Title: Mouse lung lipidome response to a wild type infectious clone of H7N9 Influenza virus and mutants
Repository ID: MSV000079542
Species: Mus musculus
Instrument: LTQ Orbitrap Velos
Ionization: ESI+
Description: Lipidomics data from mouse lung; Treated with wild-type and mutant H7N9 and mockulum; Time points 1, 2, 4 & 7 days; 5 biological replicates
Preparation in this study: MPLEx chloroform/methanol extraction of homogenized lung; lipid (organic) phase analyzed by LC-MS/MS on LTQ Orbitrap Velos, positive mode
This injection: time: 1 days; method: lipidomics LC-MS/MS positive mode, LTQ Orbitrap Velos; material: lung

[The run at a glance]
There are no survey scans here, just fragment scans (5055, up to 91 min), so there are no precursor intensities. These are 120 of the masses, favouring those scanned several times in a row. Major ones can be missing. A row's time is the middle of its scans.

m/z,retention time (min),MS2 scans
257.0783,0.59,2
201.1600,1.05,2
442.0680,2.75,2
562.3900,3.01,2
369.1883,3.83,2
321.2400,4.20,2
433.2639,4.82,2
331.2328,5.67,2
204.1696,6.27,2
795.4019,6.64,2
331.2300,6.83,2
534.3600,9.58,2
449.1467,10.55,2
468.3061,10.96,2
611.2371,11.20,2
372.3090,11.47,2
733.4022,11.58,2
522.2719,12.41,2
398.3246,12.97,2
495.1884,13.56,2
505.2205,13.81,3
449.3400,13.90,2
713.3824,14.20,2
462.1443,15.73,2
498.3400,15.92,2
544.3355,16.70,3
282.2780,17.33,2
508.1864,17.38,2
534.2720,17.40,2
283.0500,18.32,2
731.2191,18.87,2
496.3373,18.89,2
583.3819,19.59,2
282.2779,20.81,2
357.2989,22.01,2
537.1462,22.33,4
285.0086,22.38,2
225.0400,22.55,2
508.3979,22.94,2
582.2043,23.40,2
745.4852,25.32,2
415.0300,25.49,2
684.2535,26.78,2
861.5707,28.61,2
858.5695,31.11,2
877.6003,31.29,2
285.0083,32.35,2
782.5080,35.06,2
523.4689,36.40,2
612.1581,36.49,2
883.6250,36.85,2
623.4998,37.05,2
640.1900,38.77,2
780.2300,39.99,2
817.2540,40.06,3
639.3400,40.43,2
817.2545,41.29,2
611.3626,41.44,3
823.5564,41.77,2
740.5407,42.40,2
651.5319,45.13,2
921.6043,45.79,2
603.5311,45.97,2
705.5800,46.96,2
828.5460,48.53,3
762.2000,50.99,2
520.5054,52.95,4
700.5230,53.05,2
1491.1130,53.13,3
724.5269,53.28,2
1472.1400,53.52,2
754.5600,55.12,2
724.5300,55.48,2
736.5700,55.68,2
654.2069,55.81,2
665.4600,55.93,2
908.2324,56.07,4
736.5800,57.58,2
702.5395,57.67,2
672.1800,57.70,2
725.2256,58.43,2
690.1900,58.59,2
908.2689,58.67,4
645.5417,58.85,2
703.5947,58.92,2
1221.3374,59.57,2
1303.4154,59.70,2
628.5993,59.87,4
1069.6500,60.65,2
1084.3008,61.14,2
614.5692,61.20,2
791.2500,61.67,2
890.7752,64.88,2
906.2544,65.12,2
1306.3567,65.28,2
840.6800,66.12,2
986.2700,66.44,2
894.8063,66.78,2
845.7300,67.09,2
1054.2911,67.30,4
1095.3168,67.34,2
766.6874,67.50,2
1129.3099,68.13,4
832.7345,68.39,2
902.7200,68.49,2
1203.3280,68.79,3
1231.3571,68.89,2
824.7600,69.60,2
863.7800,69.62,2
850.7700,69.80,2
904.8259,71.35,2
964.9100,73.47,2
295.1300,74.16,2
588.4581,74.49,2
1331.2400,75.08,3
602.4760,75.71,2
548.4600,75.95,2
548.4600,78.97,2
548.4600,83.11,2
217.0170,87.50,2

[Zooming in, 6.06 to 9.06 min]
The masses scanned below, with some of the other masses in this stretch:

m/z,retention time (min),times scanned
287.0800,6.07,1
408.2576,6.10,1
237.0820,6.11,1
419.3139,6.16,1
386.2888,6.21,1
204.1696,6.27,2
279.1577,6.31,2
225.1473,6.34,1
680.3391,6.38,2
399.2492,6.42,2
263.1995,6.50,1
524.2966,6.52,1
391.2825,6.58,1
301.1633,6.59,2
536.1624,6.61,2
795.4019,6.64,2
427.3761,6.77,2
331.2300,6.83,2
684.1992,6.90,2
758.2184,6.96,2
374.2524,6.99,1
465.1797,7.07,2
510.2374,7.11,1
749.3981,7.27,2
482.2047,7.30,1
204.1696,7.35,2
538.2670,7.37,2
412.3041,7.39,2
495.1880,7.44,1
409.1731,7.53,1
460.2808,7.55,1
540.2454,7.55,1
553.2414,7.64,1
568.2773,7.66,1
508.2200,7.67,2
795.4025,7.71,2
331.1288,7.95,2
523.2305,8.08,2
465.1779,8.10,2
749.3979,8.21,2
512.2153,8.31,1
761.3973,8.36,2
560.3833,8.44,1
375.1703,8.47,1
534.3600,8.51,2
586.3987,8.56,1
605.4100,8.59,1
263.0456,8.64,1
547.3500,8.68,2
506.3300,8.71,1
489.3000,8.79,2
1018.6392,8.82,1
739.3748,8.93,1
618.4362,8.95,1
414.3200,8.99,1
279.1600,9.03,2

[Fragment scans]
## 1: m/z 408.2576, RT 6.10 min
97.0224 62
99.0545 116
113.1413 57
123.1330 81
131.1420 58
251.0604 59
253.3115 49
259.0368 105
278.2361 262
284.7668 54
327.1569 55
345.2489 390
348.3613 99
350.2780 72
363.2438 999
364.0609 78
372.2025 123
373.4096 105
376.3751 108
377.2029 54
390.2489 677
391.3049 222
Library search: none. No formula scored well. Mass differences fit H2O to 390.2489. By mass alone: 131.1420 C8H19O+, 99.0545 C4H7N2O+.

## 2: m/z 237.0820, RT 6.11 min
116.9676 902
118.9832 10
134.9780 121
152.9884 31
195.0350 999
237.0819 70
Likely inorganic or metal-containing ion. (p = 0.93)

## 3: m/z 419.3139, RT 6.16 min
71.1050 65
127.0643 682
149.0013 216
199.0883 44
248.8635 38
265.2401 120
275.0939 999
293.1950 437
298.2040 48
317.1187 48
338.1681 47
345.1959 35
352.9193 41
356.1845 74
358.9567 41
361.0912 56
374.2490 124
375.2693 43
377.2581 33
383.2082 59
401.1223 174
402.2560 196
Ion formula probably C26H43O4+. A better scan would help confirm this. Much of the strong signal is not assigned to this ion.

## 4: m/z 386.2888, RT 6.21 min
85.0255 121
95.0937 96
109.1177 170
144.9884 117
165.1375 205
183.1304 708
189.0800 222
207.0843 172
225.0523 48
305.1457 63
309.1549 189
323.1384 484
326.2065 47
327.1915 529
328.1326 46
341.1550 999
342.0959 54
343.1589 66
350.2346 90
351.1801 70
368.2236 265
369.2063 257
Ion formula probably C21H40NO5+. A better scan would help confirm this. Much of the strong signal is not assigned to this ion.

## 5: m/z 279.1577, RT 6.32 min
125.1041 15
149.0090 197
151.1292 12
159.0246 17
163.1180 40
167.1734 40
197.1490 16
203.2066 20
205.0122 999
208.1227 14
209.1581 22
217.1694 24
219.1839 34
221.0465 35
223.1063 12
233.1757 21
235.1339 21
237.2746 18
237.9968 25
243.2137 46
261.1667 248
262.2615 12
Ion formula C16H23O4+; adduct and structure open. A better scan would help confirm this. Much of the strong signal is not assigned to this ion.

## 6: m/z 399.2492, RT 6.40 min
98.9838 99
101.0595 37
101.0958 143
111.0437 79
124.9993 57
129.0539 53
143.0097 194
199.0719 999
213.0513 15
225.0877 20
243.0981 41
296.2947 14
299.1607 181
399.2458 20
Level 3: C18H39O7P | [M+H]+ | Tri(butoxyethyl)phosphate or isomer | CCCCOCCOP(=O)(OCCOCCCC)OCCOCCCC. Compound class: Organic phosphoric acids and derivatives.
Assigned peaks:
124.9993 C2H6O4P+
143.0097 C2H8O5P+
199.0719 C6H16O5P+
225.0877 C8H18O5P+
243.0981 C8H20O6P+
299.1607 C12H28O6P+
399.2458 precursor

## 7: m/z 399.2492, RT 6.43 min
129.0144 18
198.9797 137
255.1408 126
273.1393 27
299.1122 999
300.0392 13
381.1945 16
Ion formula C18H40O7P+; adduct and structure open. A better scan would help confirm this. Much of the strong signal is not assigned to this ion.

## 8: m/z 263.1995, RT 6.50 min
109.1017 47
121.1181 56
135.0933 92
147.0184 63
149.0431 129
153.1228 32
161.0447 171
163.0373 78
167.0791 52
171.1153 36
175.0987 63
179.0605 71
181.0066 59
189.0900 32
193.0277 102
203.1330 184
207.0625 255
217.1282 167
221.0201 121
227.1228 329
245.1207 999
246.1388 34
Ion formula C17H27O2+; adduct and structure open. A better scan would help confirm this. Much of the strong signal is not assigned to this ion.

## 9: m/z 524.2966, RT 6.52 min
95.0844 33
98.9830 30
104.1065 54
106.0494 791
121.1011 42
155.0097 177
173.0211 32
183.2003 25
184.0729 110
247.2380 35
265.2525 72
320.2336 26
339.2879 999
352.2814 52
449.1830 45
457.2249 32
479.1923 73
[M+H]+ of LPS 18:1, C24H46NO9P. (p = 0.95).
Assigned peaks:
104.1065 C5H14NO+
106.0494 C3H8NO3+
121.1011 C9H13+
155.0097 C3H8O5P+
184.0729 C5H15NO4P+
265.2525 C18H33O+
339.2879 C21H39O3+
352.2814 C21H38NO3+

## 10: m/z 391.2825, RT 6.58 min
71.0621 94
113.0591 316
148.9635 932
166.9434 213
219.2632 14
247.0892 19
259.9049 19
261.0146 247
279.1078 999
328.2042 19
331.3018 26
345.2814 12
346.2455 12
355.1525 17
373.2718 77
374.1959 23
Ion formula probably C24H39O4+. Much of the strong signal is not assigned to this ion.

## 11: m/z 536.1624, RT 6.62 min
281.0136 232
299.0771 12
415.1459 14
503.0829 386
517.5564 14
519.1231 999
Likely siloxane background ion. A better scan would help confirm this. (p = 0.93)

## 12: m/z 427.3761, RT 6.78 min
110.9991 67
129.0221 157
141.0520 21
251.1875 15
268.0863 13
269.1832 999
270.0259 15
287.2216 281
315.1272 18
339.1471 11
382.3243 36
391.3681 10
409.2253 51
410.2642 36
Ion formula C26H51O4+; adduct and structure open. A better scan would help confirm this. Much of the strong signal is not assigned to this ion.

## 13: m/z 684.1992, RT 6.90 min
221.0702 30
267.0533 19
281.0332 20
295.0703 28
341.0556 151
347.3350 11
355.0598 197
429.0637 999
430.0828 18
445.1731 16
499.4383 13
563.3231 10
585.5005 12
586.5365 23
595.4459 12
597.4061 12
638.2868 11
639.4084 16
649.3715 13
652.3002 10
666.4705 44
Likely siloxane background ion. A better scan would help confirm this. (p = 0.93)

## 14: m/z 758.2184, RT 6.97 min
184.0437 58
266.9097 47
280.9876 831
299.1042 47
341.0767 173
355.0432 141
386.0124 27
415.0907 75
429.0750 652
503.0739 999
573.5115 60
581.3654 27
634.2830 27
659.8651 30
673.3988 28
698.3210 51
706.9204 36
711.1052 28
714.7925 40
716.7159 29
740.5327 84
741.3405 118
Likely siloxane background ion. A better scan would help confirm this. (p = 0.93)

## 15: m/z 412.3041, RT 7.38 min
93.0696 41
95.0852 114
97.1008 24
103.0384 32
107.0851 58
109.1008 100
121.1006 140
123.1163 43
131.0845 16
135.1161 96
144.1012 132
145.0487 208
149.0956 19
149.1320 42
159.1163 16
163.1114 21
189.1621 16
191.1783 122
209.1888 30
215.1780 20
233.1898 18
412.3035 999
Ion formula probably C23H42NO5+. (p = 0.55).
Assigned peaks:
93.0696 C7H9+
95.0852 C7H11+
97.1008 C7H13+
103.0384 C4H7O3+
107.0851 C8H11+
109.1008 C8H13+
121.1006 C9H13+
123.1163 C9H15+
131.0845 C10H11+
135.1161 C10H15+
144.1012 C7H14NO2+
145.0487 C6H9O4+
149.0956 C10H13O+
149.1320 C11H17+
159.1163 C12H15+
163.1114 C11H15O+
189.1621 C14H21+
191.1783 C14H23+
209.1888 C14H25O+
215.1780 C16H23+
233.1898 C16H25O+
412.3035 precursor

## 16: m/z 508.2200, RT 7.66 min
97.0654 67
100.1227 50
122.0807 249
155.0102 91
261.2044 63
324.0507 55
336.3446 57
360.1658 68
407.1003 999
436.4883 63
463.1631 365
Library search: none. Formula candidates: C22H40NO8P2+ 0.22. Mass differences fit C2H7N to 463.1631. By mass alone: 122.0807 C4H12NO3+.

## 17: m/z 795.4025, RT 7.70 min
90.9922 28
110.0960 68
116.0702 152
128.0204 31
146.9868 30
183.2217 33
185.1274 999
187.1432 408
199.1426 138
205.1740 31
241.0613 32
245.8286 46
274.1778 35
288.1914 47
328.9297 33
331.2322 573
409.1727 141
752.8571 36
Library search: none. No formula scored well. By mass alone: 116.0702 C5H10NO2+, 110.0960 C7H12N+.

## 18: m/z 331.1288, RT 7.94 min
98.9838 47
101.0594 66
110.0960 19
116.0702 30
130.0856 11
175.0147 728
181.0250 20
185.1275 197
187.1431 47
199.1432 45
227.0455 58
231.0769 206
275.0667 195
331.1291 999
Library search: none. No formula scored well. Mass differences fit C4H8 to 275.0667. By mass alone: 101.0594 C5H9O2+.

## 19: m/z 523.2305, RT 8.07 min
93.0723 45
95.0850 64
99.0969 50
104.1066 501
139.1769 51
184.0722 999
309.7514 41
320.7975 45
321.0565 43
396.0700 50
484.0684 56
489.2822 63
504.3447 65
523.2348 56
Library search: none. No formula scored well. By mass alone: 104.1066 C5H14NO+, 95.0850 C7H11+. Commonly read as 104.1066 (choline), though other structures fit.

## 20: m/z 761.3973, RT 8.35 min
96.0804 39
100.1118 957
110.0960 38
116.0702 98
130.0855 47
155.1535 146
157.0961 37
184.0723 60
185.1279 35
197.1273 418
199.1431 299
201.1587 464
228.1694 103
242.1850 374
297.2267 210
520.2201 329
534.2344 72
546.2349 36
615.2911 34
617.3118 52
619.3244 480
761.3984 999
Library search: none. No formula scored well. By mass alone: 155.1535 C9H19N2+, 116.0702 C5H10NO2+, 100.1118 C6H14N+.

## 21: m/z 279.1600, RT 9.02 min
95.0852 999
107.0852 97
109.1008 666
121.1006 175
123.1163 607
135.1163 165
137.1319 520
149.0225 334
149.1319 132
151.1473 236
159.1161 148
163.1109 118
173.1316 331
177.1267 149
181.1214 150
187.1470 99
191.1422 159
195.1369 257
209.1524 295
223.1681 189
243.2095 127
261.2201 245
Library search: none. Formula candidates: C13H27O4S+ 0.28. By mass alone: 173.1316 C13H17+, 159.1161 C12H15+, 151.1473 C11H19+, 149.1319 C11H17+, 137.1319 C10H17+, 135.1163 C10H15+, 123.1163 C9H15+, 121.1006 C9H13+, 109.1008 C8H13+, 107.0852 C8H11+, 95.0852 C7H11+.

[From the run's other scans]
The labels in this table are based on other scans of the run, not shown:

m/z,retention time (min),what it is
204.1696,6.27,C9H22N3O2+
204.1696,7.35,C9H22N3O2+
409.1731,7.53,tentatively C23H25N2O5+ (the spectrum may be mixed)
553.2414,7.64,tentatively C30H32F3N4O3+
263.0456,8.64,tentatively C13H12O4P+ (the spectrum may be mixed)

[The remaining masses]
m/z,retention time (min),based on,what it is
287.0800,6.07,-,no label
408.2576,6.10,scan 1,no label
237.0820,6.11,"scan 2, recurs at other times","probably an inorganic or metal-containing ion (perhaps background, or a peak's tail)"
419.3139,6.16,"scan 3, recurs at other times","tentatively C26H43O4+ (the spectrum may be mixed) (perhaps background, or a peak's tail)"
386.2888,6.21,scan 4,tentatively C21H40NO5+ (the spectrum may be mixed)
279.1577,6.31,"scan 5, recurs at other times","probably C16H23O4+ (the spectrum may be mixed) (perhaps background, or a peak's tail)"
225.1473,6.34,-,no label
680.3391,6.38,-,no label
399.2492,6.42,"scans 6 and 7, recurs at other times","tentatively Tri(butoxyethyl)phosphate or an isomer, C18H39O7P [M+H]+, usually a lab contaminant (perhaps background, or a peak's tail)"
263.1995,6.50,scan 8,probably C17H27O2+ (the spectrum may be mixed)
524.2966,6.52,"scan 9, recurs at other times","LPS 18:1, C24H46NO9P [M+H]+ (perhaps background, or a peak's tail)"
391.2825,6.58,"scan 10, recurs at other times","tentatively C24H39O4+ (the spectrum may be mixed) (perhaps background, or a peak's tail)"
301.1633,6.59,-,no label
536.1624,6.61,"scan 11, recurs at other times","probably a siloxane background ion (perhaps background, or a peak's tail)"
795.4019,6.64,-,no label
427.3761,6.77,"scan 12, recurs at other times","probably C26H51O4+ (the spectrum may be mixed) (perhaps background, or a peak's tail)"
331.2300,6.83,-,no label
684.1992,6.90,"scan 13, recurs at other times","probably a siloxane background ion (perhaps background, or a peak's tail)"
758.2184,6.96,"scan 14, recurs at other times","probably a siloxane background ion (perhaps background, or a peak's tail)"
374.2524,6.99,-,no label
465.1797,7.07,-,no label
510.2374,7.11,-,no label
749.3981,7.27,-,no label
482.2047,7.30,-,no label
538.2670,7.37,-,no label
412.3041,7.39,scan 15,tentatively C23H42NO5+
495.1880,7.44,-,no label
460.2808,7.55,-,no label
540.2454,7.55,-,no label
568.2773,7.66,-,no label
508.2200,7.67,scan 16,no label
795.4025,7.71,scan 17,no label
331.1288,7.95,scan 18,no label
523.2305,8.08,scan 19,no label
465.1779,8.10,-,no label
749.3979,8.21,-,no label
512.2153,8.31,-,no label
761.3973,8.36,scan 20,no label
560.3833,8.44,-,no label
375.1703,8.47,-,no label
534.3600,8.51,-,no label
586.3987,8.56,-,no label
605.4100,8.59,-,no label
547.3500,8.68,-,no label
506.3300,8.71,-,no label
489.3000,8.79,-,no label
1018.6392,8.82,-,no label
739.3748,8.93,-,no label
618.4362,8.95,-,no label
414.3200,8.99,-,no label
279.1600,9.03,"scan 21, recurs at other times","no label (perhaps background, or a peak's tail)"